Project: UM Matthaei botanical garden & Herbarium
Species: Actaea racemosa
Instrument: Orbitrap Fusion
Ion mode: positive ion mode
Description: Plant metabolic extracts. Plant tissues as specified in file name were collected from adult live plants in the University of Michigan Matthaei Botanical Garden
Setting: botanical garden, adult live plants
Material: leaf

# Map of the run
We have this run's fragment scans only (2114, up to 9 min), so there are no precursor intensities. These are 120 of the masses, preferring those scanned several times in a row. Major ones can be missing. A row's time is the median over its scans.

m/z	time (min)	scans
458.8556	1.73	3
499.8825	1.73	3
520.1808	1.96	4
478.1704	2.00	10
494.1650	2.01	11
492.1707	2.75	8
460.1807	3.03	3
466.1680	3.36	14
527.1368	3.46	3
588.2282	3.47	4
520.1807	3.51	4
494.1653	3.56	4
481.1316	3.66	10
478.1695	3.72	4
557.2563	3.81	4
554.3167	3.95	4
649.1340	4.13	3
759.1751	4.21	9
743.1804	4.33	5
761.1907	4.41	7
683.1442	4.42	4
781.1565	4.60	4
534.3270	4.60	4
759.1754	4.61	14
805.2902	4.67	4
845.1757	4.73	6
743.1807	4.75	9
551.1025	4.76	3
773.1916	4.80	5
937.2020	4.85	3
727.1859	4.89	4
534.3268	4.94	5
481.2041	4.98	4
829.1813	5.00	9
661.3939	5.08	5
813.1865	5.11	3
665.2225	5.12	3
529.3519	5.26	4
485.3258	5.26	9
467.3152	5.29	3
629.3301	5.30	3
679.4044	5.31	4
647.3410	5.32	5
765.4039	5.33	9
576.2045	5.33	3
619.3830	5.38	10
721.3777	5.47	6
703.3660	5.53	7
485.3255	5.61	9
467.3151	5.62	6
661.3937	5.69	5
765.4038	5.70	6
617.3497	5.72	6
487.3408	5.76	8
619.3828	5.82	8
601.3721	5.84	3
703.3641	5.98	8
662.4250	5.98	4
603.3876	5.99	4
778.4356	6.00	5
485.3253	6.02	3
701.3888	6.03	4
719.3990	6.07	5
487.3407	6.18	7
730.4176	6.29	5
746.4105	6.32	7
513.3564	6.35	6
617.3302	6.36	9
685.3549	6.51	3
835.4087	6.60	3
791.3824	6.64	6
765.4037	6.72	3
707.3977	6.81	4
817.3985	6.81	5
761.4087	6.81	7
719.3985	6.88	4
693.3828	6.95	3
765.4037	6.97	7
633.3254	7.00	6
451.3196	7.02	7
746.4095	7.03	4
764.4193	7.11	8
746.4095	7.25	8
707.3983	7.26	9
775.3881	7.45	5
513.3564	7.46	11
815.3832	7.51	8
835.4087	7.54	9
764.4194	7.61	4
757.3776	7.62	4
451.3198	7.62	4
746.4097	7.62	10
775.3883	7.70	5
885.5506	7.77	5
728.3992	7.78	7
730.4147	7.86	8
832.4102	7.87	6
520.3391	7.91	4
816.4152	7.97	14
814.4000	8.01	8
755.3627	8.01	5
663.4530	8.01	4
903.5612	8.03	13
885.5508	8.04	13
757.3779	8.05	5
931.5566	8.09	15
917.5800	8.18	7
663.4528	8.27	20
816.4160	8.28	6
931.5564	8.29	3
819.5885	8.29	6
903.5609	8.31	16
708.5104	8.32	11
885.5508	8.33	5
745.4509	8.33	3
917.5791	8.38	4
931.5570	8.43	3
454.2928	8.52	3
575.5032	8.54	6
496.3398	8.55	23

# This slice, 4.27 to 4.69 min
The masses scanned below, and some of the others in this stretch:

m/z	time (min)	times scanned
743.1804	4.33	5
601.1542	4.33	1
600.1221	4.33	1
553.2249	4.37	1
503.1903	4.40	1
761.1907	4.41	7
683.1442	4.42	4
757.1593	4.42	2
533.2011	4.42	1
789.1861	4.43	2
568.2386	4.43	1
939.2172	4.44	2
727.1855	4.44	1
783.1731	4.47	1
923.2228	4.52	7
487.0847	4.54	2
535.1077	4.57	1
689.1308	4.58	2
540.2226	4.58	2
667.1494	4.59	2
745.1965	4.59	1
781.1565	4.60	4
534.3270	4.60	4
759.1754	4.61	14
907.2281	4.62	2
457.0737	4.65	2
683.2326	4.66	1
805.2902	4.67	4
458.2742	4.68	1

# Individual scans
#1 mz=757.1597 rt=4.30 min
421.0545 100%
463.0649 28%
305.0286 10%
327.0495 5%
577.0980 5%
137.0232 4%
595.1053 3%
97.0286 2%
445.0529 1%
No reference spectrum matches. Tentative formulas, best first: C33H34NaO19+ 0.34; C28H38O22P+ 0.33.

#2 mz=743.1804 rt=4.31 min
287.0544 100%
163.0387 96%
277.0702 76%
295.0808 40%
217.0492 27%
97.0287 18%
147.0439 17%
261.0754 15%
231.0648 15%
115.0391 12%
Ion C35H35O18+, likely [M+H]+ of C35H34O18; structure open. Likely class: Flavonoids.
Ranked candidates for C35H34O18 [M+H]+:
O=C(C=Cc1ccc(O)c(O)c1)OC1C(OC2C(Oc3c(-c4ccc(O)cc4)oc4cc(O)cc(O)c4c3=O)OC(CO)C(O)C2O)OCC(O)C1O, p=43%
O=C(C=Cc1ccc(O)c(O)c1)OC1C(OCC2OC(Oc3c(-c4ccc(O)cc4)oc4cc(O)cc(O)c4c3=O)C(O)C(O)C2O)OCC(O)C1O (in silico), p=3%
not listed, p=54%
Assigned peaks:
97.0287 C5H5O2+
115.0391 C5H7O3+
147.0439 C9H7O2+
163.0387 C9H7O3+
217.0492 C12H9O4+
231.0648 C13H11O4+
261.0754 C14H13O5+
277.0702 C14H13O6+
287.0544 C15H11O6+
295.0808 C14H15O7+

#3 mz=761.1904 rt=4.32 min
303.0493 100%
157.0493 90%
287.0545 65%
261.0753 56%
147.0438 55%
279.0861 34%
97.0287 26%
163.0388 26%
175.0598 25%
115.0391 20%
Best ion formula, uncertain: C35H37O19+.
Assigned peaks:
97.0287 C5H5O2+
115.0391 C5H7O3+
147.0438 C9H7O2+
157.0493 C7H9O4+
163.0388 C9H7O3+
175.0598 C7H11O5+
261.0753 C14H13O5+
279.0861 C14H15O6+
287.0545 C15H11O6+
303.0493 C15H11O7+

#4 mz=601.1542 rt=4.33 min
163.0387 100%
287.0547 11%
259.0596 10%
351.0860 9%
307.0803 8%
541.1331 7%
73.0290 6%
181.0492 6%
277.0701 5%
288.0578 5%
Best ion formula, uncertain: C29H29O14+.
Assigned peaks:
73.0290 C3H5O2+
163.0387 C9H7O3+
181.0492 C9H9O4+
259.0596 C14H11O5+
277.0701 C14H13O6+
287.0547 C15H11O6+
307.0803 C15H15O7+
351.0860 C20H15O6+
541.1331 C27H25O12+

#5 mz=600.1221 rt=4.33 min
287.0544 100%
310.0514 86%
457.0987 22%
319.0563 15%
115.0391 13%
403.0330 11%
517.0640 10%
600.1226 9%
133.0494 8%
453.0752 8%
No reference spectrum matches. Formula: undetermined. Small ions: 115.0391 C5H7O3+.

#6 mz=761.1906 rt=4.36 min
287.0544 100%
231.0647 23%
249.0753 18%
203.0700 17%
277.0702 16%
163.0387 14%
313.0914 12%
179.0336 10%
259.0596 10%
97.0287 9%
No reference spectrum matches. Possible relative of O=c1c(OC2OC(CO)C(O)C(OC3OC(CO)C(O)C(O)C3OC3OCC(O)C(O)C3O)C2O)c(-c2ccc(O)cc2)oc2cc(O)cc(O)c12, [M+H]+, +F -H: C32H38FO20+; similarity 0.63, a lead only. Formula: undetermined. Small ions: 97.0287 C5H5O2+.

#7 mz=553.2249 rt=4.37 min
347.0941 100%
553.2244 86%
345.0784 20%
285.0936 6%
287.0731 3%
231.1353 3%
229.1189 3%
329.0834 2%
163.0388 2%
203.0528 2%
Ion C25H38NaO12+, likely [M+Na]+ of C25H38O12; structure open.
Ranked candidates for C25H38O12 [M+Na]+:
CC1=CC(=O)CC(C)(C)C1(O)C=CC(C)OC1OC(COC(=O)CC(C)(O)CC(=O)O)C(O)C(O)C1O, p=12%
not listed, p=88%
Assigned peaks:
285.0936 C11H18NaO7+
345.0784 C12H18NaO10+
347.0941 C12H20NaO10+
553.2244 C25H38NaO12+ precursor

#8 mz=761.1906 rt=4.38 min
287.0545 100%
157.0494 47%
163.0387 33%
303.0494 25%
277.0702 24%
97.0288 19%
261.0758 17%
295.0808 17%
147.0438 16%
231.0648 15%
Best ion formula, uncertain: C35H37O19+.
Assigned peaks:
97.0288 C5H5O2+
147.0438 C9H7O2+
157.0494 C7H9O4+
163.0387 C9H7O3+
231.0648 C13H11O4+
261.0758 C14H13O5+
277.0702 C14H13O6+
287.0545 C15H11O6+
295.0808 C14H15O7+
303.0494 C15H11O7+

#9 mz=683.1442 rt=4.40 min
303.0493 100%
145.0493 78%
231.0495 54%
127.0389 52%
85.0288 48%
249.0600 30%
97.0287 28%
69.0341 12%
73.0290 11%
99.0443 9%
The ion is C29H31O19+. Likely class: Flavonoids.
Assigned peaks:
69.0341 C4H5O+
73.0290 C3H5O2+
85.0288 C4H5O2+
97.0287 C5H5O2+
99.0443 C5H7O2+
127.0389 C6H7O3+
145.0493 C6H9O4+
231.0495 C9H11O7+
249.0600 C9H13O8+
303.0493 C15H11O7+

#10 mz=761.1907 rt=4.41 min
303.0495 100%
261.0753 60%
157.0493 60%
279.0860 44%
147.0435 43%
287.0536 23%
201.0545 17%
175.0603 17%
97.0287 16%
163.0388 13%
Best ion formula, uncertain: C35H37O19+.
Assigned peaks:
97.0287 C5H5O2+
147.0435 C9H7O2+
157.0493 C7H9O4+
163.0388 C9H7O3+
175.0603 C7H11O5+
201.0545 C12H9O3+
261.0753 C14H13O5+
279.0860 C14H15O6+
303.0495 C15H11O7+

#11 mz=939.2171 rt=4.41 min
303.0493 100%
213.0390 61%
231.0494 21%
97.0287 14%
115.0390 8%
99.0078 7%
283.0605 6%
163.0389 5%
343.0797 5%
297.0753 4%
Best ion formula, uncertain: C42H44NaO23+. This ion alone may not settle the call.
Assigned peaks:
97.0287 C5H5O2+
99.0078 C4H3O3+
115.0390 C5H7O3+
163.0389 C9H7O3+
213.0390 C9H9O6+
231.0494 C9H11O7+
283.0605 C16H11O5+
343.0797 C16H16NaO7+

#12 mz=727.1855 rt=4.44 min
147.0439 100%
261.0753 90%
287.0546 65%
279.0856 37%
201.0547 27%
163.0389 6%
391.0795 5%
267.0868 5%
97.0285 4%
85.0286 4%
Ion C35H35O17+, likely [M+H]+ of C35H34O17; structure open. Likely class: Flavonoids.
Assigned peaks:
85.0286 C4H5O2+
97.0285 C5H5O2+
147.0439 C9H7O2+
163.0389 C9H7O3+
201.0547 C12H9O3+
261.0753 C14H13O5+
267.0868 C13H15O6+
279.0856 C14H15O6+
287.0546 C15H11O6+

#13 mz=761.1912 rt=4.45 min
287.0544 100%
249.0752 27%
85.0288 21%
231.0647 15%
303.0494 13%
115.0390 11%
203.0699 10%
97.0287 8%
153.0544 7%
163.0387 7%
Best ion formula, uncertain: C35H37O19+. This ion alone may not settle the call.
Assigned peaks:
85.0288 C4H5O2+
97.0287 C5H5O2+
115.0390 C5H7O3+
153.0544 C8H9O3+
163.0387 C9H7O3+
203.0699 C12H11O3+
231.0647 C13H11O4+
249.0752 C13H13O5+
287.0544 C15H11O6+
303.0494 C15H11O7+

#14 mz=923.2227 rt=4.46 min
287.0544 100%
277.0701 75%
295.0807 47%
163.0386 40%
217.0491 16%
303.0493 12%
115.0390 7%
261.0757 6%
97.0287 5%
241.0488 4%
Best ion formula, uncertain: C42H44NaO22+. This ion alone may not settle the call.
Assigned peaks:
97.0287 C5H5O2+
115.0390 C5H7O3+
163.0386 C9H7O3+
217.0491 C12H9O4+
241.0488 C14H9O4+
261.0757 C14H13O5+
277.0701 C14H13O6+
295.0807 C14H15O7+

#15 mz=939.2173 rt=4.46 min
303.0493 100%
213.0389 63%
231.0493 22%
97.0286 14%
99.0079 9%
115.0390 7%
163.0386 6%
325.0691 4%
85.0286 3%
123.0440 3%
Best ion formula, uncertain: C42H44NaO23+. This ion alone may not settle the call.
Assigned peaks:
97.0286 C5H5O2+
99.0079 C4H3O3+
115.0390 C5H7O3+
163.0386 C9H7O3+
213.0389 C9H9O6+
231.0493 C9H11O7+
325.0691 C16H14NaO6+

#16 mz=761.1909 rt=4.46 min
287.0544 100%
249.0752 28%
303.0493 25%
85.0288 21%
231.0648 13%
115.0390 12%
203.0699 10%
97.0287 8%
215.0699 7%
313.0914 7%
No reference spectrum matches. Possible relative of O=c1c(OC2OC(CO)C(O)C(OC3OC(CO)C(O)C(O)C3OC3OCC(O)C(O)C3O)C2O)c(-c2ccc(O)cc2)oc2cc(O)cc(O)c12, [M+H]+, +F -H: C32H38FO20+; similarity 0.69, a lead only. Formula: undetermined. Small ions: 115.0390 C5H7O3+, 97.0287 C5H5O2+, 85.0288 C4H5O2+.

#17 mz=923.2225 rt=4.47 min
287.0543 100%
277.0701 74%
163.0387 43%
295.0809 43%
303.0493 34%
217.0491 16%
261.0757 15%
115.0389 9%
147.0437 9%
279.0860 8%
Best ion formula, uncertain: C42H44NaO22+. This ion alone may not settle the call.
Assigned peaks:
115.0389 C5H7O3+
147.0437 C9H7O2+
163.0387 C9H7O3+
217.0491 C12H9O4+
261.0757 C14H13O5+
277.0701 C14H13O6+
279.0860 C14H15O6+
295.0809 C14H15O7+

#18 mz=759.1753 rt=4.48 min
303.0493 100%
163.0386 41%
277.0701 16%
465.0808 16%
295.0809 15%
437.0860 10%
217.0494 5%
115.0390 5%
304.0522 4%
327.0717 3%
[M+H]+ of C35H34O19; a weak lead is O=C(C=Cc1ccc(O)c(O)c1)OC1C(OCC2OC(Oc3c(-c4ccc(O)c(O)c4)oc4cc(O)cc(O)c4c3=O)C(O)C(O)C2O)OCC(O)C1O or something close to it. Likely class: Flavonoids.
Assigned peaks:
115.0390 C5H7O3+
163.0386 C9H7O3+
217.0494 C12H9O4+
277.0701 C14H13O6+
295.0809 C14H15O7+
303.0493 C15H11O7+
437.0860 C23H17O9+
465.0808 C24H17O10+

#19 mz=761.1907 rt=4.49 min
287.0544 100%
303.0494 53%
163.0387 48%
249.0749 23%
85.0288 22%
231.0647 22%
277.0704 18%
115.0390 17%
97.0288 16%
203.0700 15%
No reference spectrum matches. Formula: undetermined. Small ions: 115.0390 C5H7O3+, 97.0288 C5H5O2+, 85.0288 C4H5O2+.

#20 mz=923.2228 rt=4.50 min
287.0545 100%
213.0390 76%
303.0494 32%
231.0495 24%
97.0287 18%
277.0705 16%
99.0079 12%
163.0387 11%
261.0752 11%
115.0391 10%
Best ion formula, uncertain: C42H44NaO22+. This ion alone may not settle the call.
Assigned peaks:
97.0287 C5H5O2+
99.0079 C4H3O3+
115.0391 C5H7O3+
163.0387 C9H7O3+
213.0390 C9H9O6+
231.0495 C9H11O7+
261.0752 C14H13O5+
277.0705 C14H13O6+
287.0545 C15H11O6+

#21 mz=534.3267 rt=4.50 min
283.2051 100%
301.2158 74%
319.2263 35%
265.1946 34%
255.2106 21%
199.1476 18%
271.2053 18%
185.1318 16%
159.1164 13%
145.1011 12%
Level 3: related to the [M+NH4]+ ion of Atractyloside A, CC(C)(OC1OC(CO)C(O)C(O)C1O)C1CCC(O)(CO)C2CC(=O)C(C)(O)C2C1, with +C5H8 (+68.0626 Da). (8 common, 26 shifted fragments) Formula C26H44O10, [M+NH4]+. Treat the relationship as a lead only.
Assigned peaks:
145.1011 C11H13+
159.1164 C12H15+
185.1318 C14H17+
199.1476 C15H19+
255.2106 C19H27+
265.1946 C20H25+
271.2053 C19H27O+
283.2051 C20H27O+

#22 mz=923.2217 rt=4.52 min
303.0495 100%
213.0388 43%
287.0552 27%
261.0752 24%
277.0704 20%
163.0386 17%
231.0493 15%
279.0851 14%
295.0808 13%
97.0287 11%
Best ion formula, uncertain: C42H44NaO22+. This ion alone may not settle the call.
Assigned peaks:
97.0287 C5H5O2+
163.0386 C9H7O3+
213.0388 C9H9O6+
231.0493 C9H11O7+
261.0752 C14H13O5+
277.0704 C14H13O6+
287.0552 C15H11O6+
295.0808 C14H15O7+
303.0495 C15H11O7+

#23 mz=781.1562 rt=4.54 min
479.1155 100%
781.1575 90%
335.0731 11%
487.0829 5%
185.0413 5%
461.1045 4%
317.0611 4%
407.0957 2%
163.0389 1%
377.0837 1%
Comes out with scan 18, and together they fit one molecule, C35H34O19, as [M+H]+ there and [M+Na]+ here. [M+Na]+ of C35H34O19; a weak lead is O=C(C=Cc1ccc(O)c(O)c1)OC1C(OCC2OC(Oc3c(-c4ccc(O)c(O)c4)oc4cc(O)cc(O)c4c3=O)C(O)C(O)C2O)OCC(O)C1O or something close to it.
Ranked candidates for C35H34O19 [M+Na]+:
O=C(C=Cc1ccc(O)c(O)c1)OC1C(OCC2OC(Oc3c(-c4ccc(O)c(O)c4)oc4cc(O)cc(O)c4c3=O)C(O)C(O)C2O)OCC(O)C1O, p=13%
not listed, p=87%
Assigned peaks:
185.0413 C6H10NaO5+
335.0731 C14H16NaO8+
461.1045 C20H22NaO11+
487.0829 C21H20NaO12+
781.1575 C35H34NaO19+ precursor

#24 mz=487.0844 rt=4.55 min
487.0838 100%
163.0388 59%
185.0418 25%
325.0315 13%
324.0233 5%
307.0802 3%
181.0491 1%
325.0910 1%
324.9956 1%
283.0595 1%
Hyperoside, O=c1c(OC2OC(CO)C(O)C(O)C2O)c(-c2ccc(O)c(O)c2)oc2cc(O)cc(O)c12 or a close isomer (C21H20O12, [M+Na]+). Likely class: Flavonoids.
Ranked candidates for C21H20O12 [M+Na]+:
Hyperoside, O=c1c(OC2OC(CO)C(O)C(O)C2O)c(-c2ccc(O)c(O)c2)oc2cc(O)cc(O)c12, p=30%
Isoquercitroside, O=c1c(OC2OC(C(O)CO)C(O)C2O)c(-c2ccc(O)c(O)c2)oc2cc(O)cc(O)c12, p=9%
O=c1c(OC2OC(CO)C(O)C(O)C2O)c(-c2cc(O)cc(O)c2)oc2cc(O)cc(O)c12, p=3%
not listed, p=58%
Assigned peaks:
163.0388 C9H7O3+
185.0418 C6H10NaO5+
325.0315 C15H10NaO7+
487.0838 C21H20NaO12+ precursor

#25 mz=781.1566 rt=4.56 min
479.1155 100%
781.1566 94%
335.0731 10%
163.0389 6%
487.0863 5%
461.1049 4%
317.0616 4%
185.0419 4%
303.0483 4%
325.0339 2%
Comes out with scan 18, and together they fit one molecule, C35H34O19, as [M+H]+ there and [M+Na]+ here. The ion is then C35H34NaO19+.
Ranked candidates for C35H34O19 [M+Na]+:
O=C(C=Cc1ccc(O)c(O)c1)OC1C(OCC2OC(Oc3c(-c4ccc(O)c(O)c4)oc4cc(O)cc(O)c4c3=O)C(O)C(O)C2O)OCC(O)C1O, p=13%
not listed, p=87%
Assigned peaks:
163.0389 C9H7O3+
335.0731 C14H16NaO8+
461.1049 C20H22NaO11+
781.1566 C35H34NaO19+ precursor

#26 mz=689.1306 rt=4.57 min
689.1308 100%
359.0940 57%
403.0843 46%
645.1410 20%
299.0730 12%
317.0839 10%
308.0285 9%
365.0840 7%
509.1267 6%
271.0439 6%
Ion C29H30NaO18+, likely [M+Na]+ of C29H30O18; structure open. Likely class: Flavonoids.
Assigned peaks:
299.0730 C11H16NaO8+
308.0285 C15H9NaO6+•
317.0839 C11H18NaO9+
359.0940 C13H20NaO10+
365.0840 C15H18NaO9+
403.0843 C14H20NaO12+
509.1267 C21H26NaO13+
645.1410 C28H30NaO16+
689.1308 C29H30NaO18+ precursor

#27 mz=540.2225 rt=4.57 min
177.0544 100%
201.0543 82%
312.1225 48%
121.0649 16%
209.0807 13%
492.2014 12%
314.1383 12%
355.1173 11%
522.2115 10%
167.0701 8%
[M+H]+ of C29H33NO9; best candidate, uncertain: COc1cc(C=CC(=O)NCCc2ccc(O)cc2)ccc1OC(CO)C(O)c1cc(OC)c(O)c(OC)c1.
Ranked candidates for C29H33NO9 [M+H]+:
COc1cc(C=CC(=O)NCCc2ccc(O)cc2)ccc1OC(CO)C(O)c1cc(OC)c(O)c(OC)c1, p=66%
not listed, p=34%
Assigned peaks:
121.0649 C8H9O+
167.0701 C9H11O3+
177.0544 C10H9O3+
201.0543 C12H9O3+
209.0807 C11H13O4+
312.1225 C18H18NO4+
314.1383 C18H20NO4+
355.1173 C20H19O6+
492.2014 C28H30NO7+
522.2115 C29H32NO8+

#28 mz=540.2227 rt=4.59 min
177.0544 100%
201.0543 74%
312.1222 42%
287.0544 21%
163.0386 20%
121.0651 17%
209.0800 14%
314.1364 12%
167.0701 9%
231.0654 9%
[M+H]+ of C29H33NO9; best candidate, uncertain: COc1cc(C=CC(=O)NCCc2ccc(O)cc2)ccc1OC(CO)C(O)c1cc(OC)c(O)c(OC)c1.
Ranked candidates for C29H33NO9 [M+H]+:
COc1cc(C=CC(=O)NCCc2ccc(O)cc2)ccc1OC(CO)C(O)c1cc(OC)c(O)c(OC)c1, p=65%
not listed, p=35%
Assigned peaks:
121.0651 C8H9O+
163.0386 C9H7O3+
167.0701 C9H11O3+
177.0544 C10H9O3+
201.0543 C12H9O3+
209.0800 C11H13O4+
231.0654 C13H11O4+
287.0544 C15H11O6+
312.1222 C18H18NO4+
314.1364 C15H22O7+•

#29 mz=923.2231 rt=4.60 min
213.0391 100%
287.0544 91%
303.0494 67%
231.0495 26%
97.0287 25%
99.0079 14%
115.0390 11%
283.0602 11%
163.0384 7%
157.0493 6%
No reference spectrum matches. Formula: undetermined. Small ions: 115.0390 C5H7O3+, 99.0079 C4H3O3+, 97.0287 C5H5O2+.

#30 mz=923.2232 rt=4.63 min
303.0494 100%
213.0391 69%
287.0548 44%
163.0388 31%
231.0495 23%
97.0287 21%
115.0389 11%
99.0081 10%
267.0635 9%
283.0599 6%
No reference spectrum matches. Formula: undetermined. Small ions: 115.0389 C5H7O3+, 99.0081 C4H3O3+, 97.0287 C5H5O2+.

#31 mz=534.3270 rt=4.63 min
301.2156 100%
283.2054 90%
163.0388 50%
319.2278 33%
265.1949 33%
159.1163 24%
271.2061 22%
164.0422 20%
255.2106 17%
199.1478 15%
Ion C26H48NO10+, likely [M+NH4]+ of C26H44O10; structure open. Likely class: Prenol lipids.
Assigned peaks:
159.1163 C12H15+
163.0388 C9H7O3+
199.1478 C15H19+
255.2106 C19H27+
265.1949 C20H25+
271.2061 C19H27O+
283.2054 C20H27O+

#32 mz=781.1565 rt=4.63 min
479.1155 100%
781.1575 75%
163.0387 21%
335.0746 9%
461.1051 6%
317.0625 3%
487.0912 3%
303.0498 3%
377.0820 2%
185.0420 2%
Elutes with scan 18, and the two masses fit one molecule, C35H34O19, as [M+H]+ there and [M+Na]+ here. The ion is then C35H34NaO19+.
Ranked candidates for C35H34O19 [M+Na]+:
O=C(C=Cc1ccc(O)c(O)c1)OC1C(OCC2OC(Oc3c(-c4ccc(O)c(O)c4)oc4cc(O)cc(O)c4c3=O)C(O)C(O)C2O)OCC(O)C1O, p=13%
not listed, p=87%
Assigned peaks:
163.0387 C9H7O3+
335.0746 C14H16NaO8+
461.1051 C20H22NaO11+
781.1575 C35H34NaO19+ precursor

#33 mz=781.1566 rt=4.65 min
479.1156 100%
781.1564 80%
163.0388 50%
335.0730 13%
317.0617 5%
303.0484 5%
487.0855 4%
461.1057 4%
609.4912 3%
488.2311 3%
Appears at about the same time as scan 18, and together they fit one molecule, C35H34O19, as [M+H]+ there and [M+Na]+ here. That would make the ion C35H34NaO19+.
Ranked candidates for C35H34O19 [M+Na]+:
O=C(C=Cc1ccc(O)c(O)c1)OC1C(OCC2OC(Oc3c(-c4ccc(O)c(O)c4)oc4cc(O)cc(O)c4c3=O)C(O)C(O)C2O)OCC(O)C1O, p=12%
not listed, p=88%
Assigned peaks:
163.0388 C9H7O3+
303.0484 C13H12NaO7+
335.0730 C14H16NaO8+
479.1156 C20H24NaO12+
781.1564 C35H34NaO19+ precursor

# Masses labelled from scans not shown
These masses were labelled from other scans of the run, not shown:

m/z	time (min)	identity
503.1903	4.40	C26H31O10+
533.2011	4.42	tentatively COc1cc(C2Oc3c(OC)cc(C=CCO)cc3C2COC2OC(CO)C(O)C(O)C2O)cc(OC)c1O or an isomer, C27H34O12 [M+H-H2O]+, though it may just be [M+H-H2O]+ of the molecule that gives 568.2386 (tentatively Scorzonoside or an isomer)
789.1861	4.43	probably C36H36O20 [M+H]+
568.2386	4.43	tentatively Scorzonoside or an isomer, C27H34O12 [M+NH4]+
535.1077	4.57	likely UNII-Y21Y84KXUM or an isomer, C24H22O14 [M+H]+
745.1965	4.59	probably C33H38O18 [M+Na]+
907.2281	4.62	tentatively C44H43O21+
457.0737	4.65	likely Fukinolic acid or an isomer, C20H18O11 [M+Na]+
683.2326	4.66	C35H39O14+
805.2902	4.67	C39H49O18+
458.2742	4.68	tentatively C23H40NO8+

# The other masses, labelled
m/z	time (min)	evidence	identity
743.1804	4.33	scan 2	probably C35H34O18 [M+H]+
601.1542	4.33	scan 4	tentatively C29H29O14+
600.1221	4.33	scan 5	unknown
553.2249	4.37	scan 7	probably C25H38O12 [M+Na]+
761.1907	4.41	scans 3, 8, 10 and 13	tentatively C35H37O19+
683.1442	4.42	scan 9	C29H31O19+
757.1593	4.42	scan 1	unknown
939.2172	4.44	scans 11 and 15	tentatively C42H44NaO23+
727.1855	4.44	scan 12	probably C35H34O17 [M+H]+
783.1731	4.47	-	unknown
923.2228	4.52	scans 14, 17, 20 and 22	tentatively C42H44NaO22+
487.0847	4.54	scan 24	Hyperoside or an isomer, C21H20O12 [M+Na]+
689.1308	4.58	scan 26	probably C29H30O18 [M+Na]+
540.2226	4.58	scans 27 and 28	tentatively COc1cc(C=CC(=O)NCCc2ccc(O)cc2)ccc1OC(CO)C(O)c1cc(OC)c(O)c(OC)c1, C29H33NO9 [M+H]+
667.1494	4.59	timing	probably [M+H]+ of the molecule that gives 689.1308 (C29H30O18)
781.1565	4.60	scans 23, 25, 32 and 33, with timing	probably [M+Na]+ of the molecule that gives 759.1754 (C35H34O19)
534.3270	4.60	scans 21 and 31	probably C26H44O10 [M+NH4]+
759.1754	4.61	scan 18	tentatively O=C(C=Cc1ccc(O)c(O)c1)OC1C(OCC2OC(Oc3c(-c4ccc(O)c(O)c4)oc4cc(O)cc(O)c4c3=O)C(O)C(O)C2O)OCC(O)C1O or an isomer, C35H34O19 [M+H]+

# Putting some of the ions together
- At 4.58 min, 2 masses probably come from one molecule, C29H30O18: 689.1308 [M+Na]+ and 667.1494 [M+H]+.
- At 4.61 min, 2 masses probably come from one molecule, tentatively O=C(C=Cc1ccc(O)c(O)c1)OC1C(OCC2OC(Oc3c(-c4ccc(O)c(O)c4)oc4cc(O)cc(O)c4c3=O)C(O)C(O)C2O)OCC(O)C1O or an isomer (C35H34O19): 759.1754 [M+H]+ and 781.1565 [M+Na]+.